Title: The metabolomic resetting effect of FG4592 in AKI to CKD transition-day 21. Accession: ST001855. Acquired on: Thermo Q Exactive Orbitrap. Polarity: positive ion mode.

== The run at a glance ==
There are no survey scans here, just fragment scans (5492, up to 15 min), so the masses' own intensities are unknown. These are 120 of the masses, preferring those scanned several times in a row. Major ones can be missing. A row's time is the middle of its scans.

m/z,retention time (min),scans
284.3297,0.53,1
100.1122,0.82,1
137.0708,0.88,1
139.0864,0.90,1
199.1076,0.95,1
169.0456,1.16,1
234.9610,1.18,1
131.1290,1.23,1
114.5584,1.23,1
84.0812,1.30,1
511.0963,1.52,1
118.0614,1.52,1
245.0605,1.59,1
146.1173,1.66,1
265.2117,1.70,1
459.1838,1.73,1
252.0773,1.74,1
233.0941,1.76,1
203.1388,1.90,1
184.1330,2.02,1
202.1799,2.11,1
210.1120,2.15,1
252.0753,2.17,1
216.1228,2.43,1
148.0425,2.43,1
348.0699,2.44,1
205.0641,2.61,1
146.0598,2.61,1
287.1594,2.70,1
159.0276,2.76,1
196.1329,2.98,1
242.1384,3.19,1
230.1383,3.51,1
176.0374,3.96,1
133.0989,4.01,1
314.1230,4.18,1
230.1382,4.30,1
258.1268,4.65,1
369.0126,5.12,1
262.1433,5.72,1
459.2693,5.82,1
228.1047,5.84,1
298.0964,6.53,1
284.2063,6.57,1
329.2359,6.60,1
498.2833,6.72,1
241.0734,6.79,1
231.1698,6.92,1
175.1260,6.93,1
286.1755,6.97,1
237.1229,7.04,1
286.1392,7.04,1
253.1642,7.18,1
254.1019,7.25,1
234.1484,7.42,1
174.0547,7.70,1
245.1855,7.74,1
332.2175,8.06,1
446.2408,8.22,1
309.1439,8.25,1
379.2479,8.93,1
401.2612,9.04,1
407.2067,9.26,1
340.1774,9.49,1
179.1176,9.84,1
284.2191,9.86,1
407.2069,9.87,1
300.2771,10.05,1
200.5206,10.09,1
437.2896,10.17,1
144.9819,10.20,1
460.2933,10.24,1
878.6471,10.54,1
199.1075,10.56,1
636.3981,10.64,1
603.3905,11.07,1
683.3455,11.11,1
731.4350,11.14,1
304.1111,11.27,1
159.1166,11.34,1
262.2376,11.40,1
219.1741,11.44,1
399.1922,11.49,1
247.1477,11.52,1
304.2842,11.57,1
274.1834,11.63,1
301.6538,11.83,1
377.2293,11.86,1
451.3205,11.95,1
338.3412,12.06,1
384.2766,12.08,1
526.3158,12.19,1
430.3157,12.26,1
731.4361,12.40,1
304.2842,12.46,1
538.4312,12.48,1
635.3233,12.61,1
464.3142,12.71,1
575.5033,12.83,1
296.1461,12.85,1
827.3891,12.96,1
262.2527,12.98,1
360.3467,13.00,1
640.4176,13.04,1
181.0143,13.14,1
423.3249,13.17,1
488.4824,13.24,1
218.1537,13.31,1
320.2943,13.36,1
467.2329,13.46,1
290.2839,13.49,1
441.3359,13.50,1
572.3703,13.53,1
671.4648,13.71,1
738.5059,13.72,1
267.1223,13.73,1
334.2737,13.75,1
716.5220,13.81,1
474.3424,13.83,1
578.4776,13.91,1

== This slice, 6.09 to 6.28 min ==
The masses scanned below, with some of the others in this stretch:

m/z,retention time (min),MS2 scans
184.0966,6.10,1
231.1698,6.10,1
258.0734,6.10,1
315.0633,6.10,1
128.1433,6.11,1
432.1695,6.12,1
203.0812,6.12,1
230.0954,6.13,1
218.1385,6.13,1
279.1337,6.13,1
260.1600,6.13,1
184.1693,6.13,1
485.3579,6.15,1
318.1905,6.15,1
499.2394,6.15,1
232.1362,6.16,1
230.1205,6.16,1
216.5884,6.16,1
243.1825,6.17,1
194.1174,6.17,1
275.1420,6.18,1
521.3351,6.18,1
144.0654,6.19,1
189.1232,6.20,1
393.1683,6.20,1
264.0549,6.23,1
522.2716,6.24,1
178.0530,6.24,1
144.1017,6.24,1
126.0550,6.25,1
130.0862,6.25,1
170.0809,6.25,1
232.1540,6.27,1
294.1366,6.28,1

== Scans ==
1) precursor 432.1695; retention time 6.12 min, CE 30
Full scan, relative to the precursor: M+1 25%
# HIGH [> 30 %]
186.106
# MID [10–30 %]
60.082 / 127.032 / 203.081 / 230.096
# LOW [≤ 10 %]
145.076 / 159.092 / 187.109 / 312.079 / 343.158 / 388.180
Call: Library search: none. No formula scored well. Fragments with one fitting formula: 145.076 C9H9N2+, 60.082 C3H10N+.

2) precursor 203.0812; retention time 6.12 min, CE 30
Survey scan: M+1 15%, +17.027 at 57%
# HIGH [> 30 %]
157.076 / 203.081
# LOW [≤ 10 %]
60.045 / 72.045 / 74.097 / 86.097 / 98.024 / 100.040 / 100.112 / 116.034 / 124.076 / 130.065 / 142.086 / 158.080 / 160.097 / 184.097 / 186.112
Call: Likely formula C11H10N2O2 ([M+H]+, ion C11H11N2O2+). (p = 0.77).
Assigned peaks:
72.045 C3H6NO+ (C8H5NO lost)
130.065 C9H8N+ (C2H3NO2 lost)
157.076 C10H9N2+ (CH2O2 lost)
203.081 C11H11N2O2+ precursor

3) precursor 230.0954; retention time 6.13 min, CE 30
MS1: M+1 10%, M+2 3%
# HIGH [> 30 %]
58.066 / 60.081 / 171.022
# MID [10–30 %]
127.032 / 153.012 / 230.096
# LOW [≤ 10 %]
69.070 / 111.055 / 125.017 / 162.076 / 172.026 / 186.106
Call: Ion formula C9H16N3O2S+; adduct and structure open. (p = 0.99).
Assigned peaks:
58.066 C3H8N+ (C6H8N2O2S lost)
60.081 C3H10N+ (C6H6N2O2S lost)
69.070 C5H9+ (C4H7N3O2S lost)
111.055 C5H7N2O+ (C4H9NOS lost)
125.017 C5H5N2S+ (C4H11NO2 lost)
127.032 C5H7N2S+ (C4H9NO2 lost)
153.012 C6H5N2OS+
171.022 C6H7N2O2S+ (C3H9N lost)
186.106 C8H16N3S+ (CO2 lost)
230.096 C9H16N3O2S+ precursor

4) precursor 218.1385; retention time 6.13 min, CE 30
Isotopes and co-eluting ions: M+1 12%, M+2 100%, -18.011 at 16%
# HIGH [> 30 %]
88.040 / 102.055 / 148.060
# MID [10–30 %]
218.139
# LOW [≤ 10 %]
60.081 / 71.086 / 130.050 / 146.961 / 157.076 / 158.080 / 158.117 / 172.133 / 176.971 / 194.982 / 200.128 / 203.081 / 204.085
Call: Ion formula C10H20NO4+; adduct and structure open. (p = 1.00). Class: Carboxylic acids and derivatives.
Assigned peaks:
60.081 C3H10N+ (C7H10O4 lost)
71.086 C5H11+ (C5H9NO4 lost)
88.040 C3H6NO2+ (C7H14O2 lost)
102.055 C4H8NO2+ (C6H12O2 lost)
130.050 C5H8NO3+ (C5H12O lost)
148.060 C5H10NO4+ (C5H10 lost)
200.128 C10H18NO3+ (H2O lost)
218.139 C10H20NO4+ precursor

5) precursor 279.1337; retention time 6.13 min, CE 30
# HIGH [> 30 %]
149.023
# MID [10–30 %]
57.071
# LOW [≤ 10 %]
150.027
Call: Ion formula C14H19N2O4+; adduct and structure open. (p = 0.99).
Assigned peaks:
57.071 C4H9+
149.023 C8H5O3+ (C6H14N2O lost)

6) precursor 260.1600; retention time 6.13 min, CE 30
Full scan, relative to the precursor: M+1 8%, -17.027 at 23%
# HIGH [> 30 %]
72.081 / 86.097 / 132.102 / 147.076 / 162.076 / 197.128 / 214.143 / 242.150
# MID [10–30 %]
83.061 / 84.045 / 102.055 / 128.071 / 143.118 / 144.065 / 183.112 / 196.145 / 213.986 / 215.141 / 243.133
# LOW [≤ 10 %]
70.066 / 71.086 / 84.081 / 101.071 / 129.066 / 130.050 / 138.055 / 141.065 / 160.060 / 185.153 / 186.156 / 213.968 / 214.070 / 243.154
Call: Likely formula C11H21N3O4 ([M+H]+, ion C11H22N3O4+). (p = 0.94). Class: Carboxylic acids and derivatives.
Assigned peaks:
70.066 C4H8N+ (C7H14N2O4 lost)
72.081 C4H10N+ (C7H12N2O4 lost)
83.061 C4H7N2+ (C7H15NO4 lost)
84.045 C4H6NO+ (C7H16N2O3 lost)
84.081 C5H10N+ (C6H12N2O4 lost)
86.097 C5H12N+ (C6H10N2O4 lost)
101.071 C4H9N2O+ (C7H13NO3 lost)
102.055 C4H8NO2+ (C7H14N2O2 lost)
128.071 C6H10NO2+ (C5H12N2O2 lost)
130.050 C5H8NO3+ (C6H14N2O lost)
132.102 C6H14NO2+ (C5H8N2O2 lost)
143.118 C7H15N2O+ (C4H7NO3 lost)
144.065 C6H10NO3+ (C5H12N2O lost)
147.076 C5H11N2O3+ (C6H11NO lost)
162.076 C6H12NO4+ (C5H10N2 lost)
183.112 C9H15N2O2+ (C2H7NO2 lost)
196.145 C10H18N3O+ (CH2O2 + H2O lost)
197.128 C10H17N2O2+ (CH5NO2 lost)
242.150 C11H20N3O3+ (H2O lost)
Chance of each structure for C11H21N3O4 [M+H]+:
Gln-Ile, CCC(C)C(NC(=O)C(N)CCC(N)=O)C(=O)O: 0.06
Gln-Leu, CC(C)CC(NC(=O)C(N)CCC(N)=O)C(=O)O: 0.05
not listed: 0.89

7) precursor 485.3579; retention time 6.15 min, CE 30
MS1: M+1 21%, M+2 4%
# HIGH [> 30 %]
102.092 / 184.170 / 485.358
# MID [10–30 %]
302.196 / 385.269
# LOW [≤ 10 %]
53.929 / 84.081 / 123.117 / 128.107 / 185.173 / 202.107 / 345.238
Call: Likely formula C26H48N2O6 ([M+H]+, ion C26H49N2O6+). (p = 0.99). Class: Piperidines.
Assigned peaks:
84.081 C5H10N+
102.092 C5H12NO+
123.117 C9H15+
128.107 C7H14NO+
184.170 C11H22NO+
302.196 C15H28NO5+ (C11H21NO lost)
345.238 C17H33N2O5+ (C9H16O lost)
385.269 C20H37N2O5+ (C6H12O lost)
485.358 C26H49N2O6+ precursor
Chance of each structure for C26H48N2O6 [M+H]+:
CC1(C)CC(OC(=O)CCC(=O)OC2CC(C)(C)N(CCO)C(C)(C)C2)CC(C)(C)N1CCO: 0.49
CCON1C(C)(C)CC(OC(=O)CCC(=O)OC2CC(C)(C)N(OCC)C(C)(C)C2)CC1(C)C: 0.05
not listed: 0.46

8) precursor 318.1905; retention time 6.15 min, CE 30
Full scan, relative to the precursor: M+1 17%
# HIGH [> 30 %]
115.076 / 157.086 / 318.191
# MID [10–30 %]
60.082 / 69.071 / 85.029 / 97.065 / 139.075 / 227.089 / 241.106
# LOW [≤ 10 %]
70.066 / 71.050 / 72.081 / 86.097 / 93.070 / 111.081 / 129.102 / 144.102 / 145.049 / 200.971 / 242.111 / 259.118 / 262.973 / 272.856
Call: acylcarnitine; CAR 8:1;O2; C15H27NO6; [M+H]+.
Assigned peaks:
60.082 C3H10N+
69.071 C5H9+
70.066 C4H8N+
71.050 C4H7O+
72.081 C4H10N+
85.029 C4H5O2+
86.097 C5H12N+
97.065 C6H9O+
115.076 C6H11O2+
139.075 C8H11O2+ (C7H17NO4 lost)
144.102 C7H14NO2+ (C8H14O4 lost)
157.086 C8H13O3+ (C7H15NO3 lost)
259.118 C12H19O6+ (C3H9N lost)
318.191 C15H28NO6+ precursor

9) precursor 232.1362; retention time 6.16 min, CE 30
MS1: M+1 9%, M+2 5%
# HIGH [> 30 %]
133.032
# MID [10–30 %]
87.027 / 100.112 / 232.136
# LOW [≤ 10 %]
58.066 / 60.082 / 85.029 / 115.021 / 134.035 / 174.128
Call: Ion formula probably C11H22NO2S+. (p = 0.60).
Assigned peaks:
58.066 C3H8N+ (C8H14O2S lost)
60.082 C3H10N+ (C8H12O2S lost)
87.027 C4H7S+ (C7H15NO2 lost)
100.112 C6H14N+ (C5H8O2S lost)
115.021 C5H7OS+ (C6H15NO lost)
133.032 C5H9O2S+ (C6H13N lost)
232.136 C11H22NO2S+ precursor

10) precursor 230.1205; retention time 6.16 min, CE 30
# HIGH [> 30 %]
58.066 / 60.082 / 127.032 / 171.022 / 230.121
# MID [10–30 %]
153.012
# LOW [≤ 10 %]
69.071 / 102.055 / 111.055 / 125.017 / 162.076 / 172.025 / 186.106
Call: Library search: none. No formula scored well. Fragments with one fitting formula: 102.055 C4H8NO2+, 69.071 C5H9+, 60.082 C3H10N+. The spectrum may be mixed.

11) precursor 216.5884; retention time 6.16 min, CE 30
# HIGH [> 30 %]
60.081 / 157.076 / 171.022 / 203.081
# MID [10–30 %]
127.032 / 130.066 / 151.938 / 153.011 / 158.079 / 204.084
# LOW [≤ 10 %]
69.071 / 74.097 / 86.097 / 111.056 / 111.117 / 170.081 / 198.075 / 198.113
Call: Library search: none. No formula scored well. The spectrum may be mixed.

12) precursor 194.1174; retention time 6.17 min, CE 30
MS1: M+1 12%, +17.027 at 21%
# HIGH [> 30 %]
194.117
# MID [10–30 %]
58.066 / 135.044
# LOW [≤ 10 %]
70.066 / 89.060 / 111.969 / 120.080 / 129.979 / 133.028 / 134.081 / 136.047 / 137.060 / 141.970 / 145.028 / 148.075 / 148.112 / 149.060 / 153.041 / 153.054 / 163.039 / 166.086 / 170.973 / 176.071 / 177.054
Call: Ion formula C11H16NO2+; adduct and structure open. (p = 1.00).
Assigned peaks:
58.066 C3H8N+ (C8H8O2 lost)
70.066 C4H8N+ (C7H8O2 lost)
120.080 C8H10N+ (C3H6O2 lost)
135.044 C8H7O2+ (C3H9N lost)
148.075 C9H10NO+ (C2H6O lost)
148.112 C10H14N+ (CH2O2 lost)
149.060 C9H9O2+ (C2H7N lost)
194.117 C11H16NO2+ precursor

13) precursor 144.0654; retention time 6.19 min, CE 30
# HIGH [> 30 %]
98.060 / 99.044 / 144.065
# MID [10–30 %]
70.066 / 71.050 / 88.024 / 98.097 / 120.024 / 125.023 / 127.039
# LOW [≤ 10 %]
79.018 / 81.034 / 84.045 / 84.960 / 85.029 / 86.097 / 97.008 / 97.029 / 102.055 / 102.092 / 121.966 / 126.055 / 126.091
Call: Ion formula C6H10NO3+; adduct and structure open. (p = 0.98).
Assigned peaks:
70.066 C4H8N+ (C2H2O3 lost)
71.050 C4H7O+ (C2H3NO2 lost)
79.018 C5H3O+
81.034 C5H5O+ (CH5NO2 lost)
84.045 C4H6NO+ (C2H4O2 lost)
85.029 C4H5O2+ (C2H5NO lost)
97.029 C5H5O2+ (CH5NO lost)
98.060 C5H8NO+ (CH2O2 lost)
99.044 C5H7O2+ (CH3NO lost)
102.055 C4H8NO2+ (C2H2O lost)
126.055 C6H8NO2+ (H2O lost)
127.039 C6H7O3+ (NH3 lost)
144.065 C6H10NO3+ precursor

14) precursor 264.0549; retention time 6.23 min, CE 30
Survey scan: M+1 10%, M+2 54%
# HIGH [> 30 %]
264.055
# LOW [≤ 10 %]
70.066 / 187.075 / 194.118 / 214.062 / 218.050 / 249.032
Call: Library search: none. No formula scored well. Mass differences fit CH2O2 to 218.050.

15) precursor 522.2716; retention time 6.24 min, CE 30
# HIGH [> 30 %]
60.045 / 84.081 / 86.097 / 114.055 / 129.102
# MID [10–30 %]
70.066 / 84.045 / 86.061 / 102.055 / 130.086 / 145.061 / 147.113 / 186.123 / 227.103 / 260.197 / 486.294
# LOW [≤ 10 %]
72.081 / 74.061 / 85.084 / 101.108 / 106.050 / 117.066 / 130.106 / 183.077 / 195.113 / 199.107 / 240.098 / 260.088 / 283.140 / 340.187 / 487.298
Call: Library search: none. No formula scored well. Fragments with one fitting formula: 145.061 C5H9N2O3+, 130.086 C6H12NO2+, 129.102 C6H13N2O+, 117.066 C4H9N2O2+, 114.055 C5H8NO2+, 102.055 C4H8NO2+, 101.108 C5H13N2+, 86.097 C5H12N+, 86.061 C4H8NO+, 84.081 C5H10N+, 84.045 C4H6NO+, 74.061 C3H8NO+, 70.066 C4H8N+. Often a marker: 86.097 (leucine or isoleucine immonium), 84.081 (lysine or pipecolate immonium), 84.045 (glutamate or glutamine fragment); isomers are possible. The spectrum may be mixed.

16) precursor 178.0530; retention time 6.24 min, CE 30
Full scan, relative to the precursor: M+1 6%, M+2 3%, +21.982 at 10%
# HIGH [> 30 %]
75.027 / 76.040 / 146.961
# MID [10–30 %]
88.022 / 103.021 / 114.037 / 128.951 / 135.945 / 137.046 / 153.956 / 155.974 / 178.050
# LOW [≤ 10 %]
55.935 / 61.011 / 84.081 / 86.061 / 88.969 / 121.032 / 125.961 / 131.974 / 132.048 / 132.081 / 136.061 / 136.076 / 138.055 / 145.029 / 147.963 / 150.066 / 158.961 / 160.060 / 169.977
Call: Likely formula C6H11NO3S ([M+H]+, ion C6H12NO3S+). (p = 0.99). Class: Carboxylic acids and derivatives.
Assigned peaks:
61.011 C2H5S+ (C4H7NO3 lost)
75.027 C3H7S+ (C3H5NO3 lost)
76.040 C2H6NO2+ (C4H6OS lost)
84.081 C5H10N+ (CH2O3S lost)
86.061 C4H8NO+ (C2H4O2S lost)
88.022 C3H6NS+ (C3H6O3 lost)
88.969 C2HO2S+ (C4H11NO lost)
103.021 C4H7OS+ (C2H5NO2 lost)
114.037 C5H8NS+ (CH2O2 + H2O lost)
121.032 C4H9O2S+ (C2H3NO lost)
132.048 C5H10NOS+ (CH2O2 lost)

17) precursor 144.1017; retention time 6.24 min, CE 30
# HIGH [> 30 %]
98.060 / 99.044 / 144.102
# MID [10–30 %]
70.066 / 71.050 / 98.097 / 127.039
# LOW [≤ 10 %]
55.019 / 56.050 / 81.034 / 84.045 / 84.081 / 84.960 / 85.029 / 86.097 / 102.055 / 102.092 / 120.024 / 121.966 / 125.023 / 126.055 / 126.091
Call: Ion formula C7H14NO2+; adduct and structure open. (p = 0.99).
Assigned peaks:
70.066 C4H8N+ (C3H6O2 lost)
71.050 C4H7O+ (C3H7NO lost)
81.034 C5H5O+
84.045 C4H6NO+ (C3H8O lost)
85.029 C4H5O2+ (C3H9N lost)
86.097 C5H12N+ (C2H2O2 lost)
98.060 C5H8NO+ (C2H6O lost)
98.097 C6H12N+ (CH2O2 lost)
99.044 C5H7O2+ (C2H7N lost)
102.055 C4H8NO2+ (C3H6 lost)
102.092 C5H12NO+ (C2H2O lost)
126.091 C7H12NO+ (H2O lost)
144.102 C7H14NO2+ precursor

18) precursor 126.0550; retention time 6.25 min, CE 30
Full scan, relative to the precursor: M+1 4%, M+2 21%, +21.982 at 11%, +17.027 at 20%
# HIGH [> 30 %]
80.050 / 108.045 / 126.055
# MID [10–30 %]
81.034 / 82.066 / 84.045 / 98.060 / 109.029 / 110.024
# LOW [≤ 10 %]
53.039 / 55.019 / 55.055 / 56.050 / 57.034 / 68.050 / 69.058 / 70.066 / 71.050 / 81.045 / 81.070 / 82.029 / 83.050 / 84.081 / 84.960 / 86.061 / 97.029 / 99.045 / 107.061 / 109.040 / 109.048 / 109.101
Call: Ion formula C6H8NO2+; adduct and structure open. (p = 1.00).
Assigned peaks:
53.039 C4H5+ (C2H3NO2 lost)
55.019 C3H3O+ (C3H5NO lost)
55.055 C4H7+ (C2HNO2 lost)
56.050 C3H6N+ (C3H2O2 lost)
68.050 C4H6N+ (C2H2O2 lost)
70.066 C4H8N+ (C2O2 lost)
71.050 C4H7O+ (C2HNO lost)
80.050 C5H6N+ (CH2O2 lost)
81.034 C5H5O+ (CH3NO lost)
82.066 C5H8N+ (CO2 lost)
84.045 C4H6NO+ (C2H2O lost)
97.029 C5H5O2+ (CH3N lost)
98.060 C5H8NO+ (CO lost)
99.045 C5H7O2+ (HCN lost)
108.045 C6H6NO+ (H2O lost)
109.029 C6H5O2+ (NH3 lost)
110.024 C5H4NO2+ (CH4 lost)
126.055 C6H8NO2+ precursor

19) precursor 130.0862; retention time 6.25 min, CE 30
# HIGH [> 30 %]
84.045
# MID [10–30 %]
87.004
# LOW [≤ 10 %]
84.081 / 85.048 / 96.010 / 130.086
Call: Ion formula C6H12NO2+; adduct and structure open. (p = 1.00).
Assigned peaks:
84.045 C4H6NO+ (C2H6O lost)
84.081 C5H10N+ (CH2O2 lost)
130.086 C6H12NO2+ precursor

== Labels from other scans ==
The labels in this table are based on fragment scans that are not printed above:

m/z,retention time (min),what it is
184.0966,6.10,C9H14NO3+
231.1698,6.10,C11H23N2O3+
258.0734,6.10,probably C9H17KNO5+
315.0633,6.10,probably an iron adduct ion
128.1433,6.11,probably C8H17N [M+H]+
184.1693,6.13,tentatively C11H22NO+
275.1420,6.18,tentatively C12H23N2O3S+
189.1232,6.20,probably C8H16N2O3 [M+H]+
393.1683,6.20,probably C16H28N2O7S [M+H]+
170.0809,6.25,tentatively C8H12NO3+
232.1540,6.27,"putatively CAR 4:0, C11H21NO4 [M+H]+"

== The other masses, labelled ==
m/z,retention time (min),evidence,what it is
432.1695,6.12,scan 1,unlabelled
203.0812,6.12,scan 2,probably C11H10N2O2 [M+H]+
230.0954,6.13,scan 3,C9H16N3O2S+
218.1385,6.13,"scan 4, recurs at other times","C10H20NO4+ (perhaps background, or a peak's tail)"
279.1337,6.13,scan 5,C14H19N2O4+
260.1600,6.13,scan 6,probably C11H21N3O4 [M+H]+
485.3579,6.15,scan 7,probably C26H48N2O6 [M+H]+
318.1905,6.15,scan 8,"CAR 8:1;O2, C15H27NO6 [M+H]+"
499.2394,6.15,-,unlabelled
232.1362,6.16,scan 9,tentatively C11H22NO2S+
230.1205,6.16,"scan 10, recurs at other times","unlabelled (perhaps background, or a peak's tail)"
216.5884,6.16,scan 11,unlabelled
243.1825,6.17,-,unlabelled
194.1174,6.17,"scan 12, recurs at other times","C11H16NO2+ (perhaps background, or a peak's tail)"
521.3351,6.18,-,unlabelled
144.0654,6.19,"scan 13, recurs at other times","C6H10NO3+ (perhaps background, or a peak's tail)"
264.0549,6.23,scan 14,unlabelled
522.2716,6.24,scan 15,unlabelled
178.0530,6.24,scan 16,probably C6H11NO3S [M+H]+
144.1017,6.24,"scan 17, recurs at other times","C7H14NO2+ (perhaps background, or a peak's tail)"
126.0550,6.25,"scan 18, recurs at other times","C6H8NO2+ (perhaps background, or a peak's tail)"
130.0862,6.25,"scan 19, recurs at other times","C6H12NO2+ (perhaps background, or a peak's tail)"
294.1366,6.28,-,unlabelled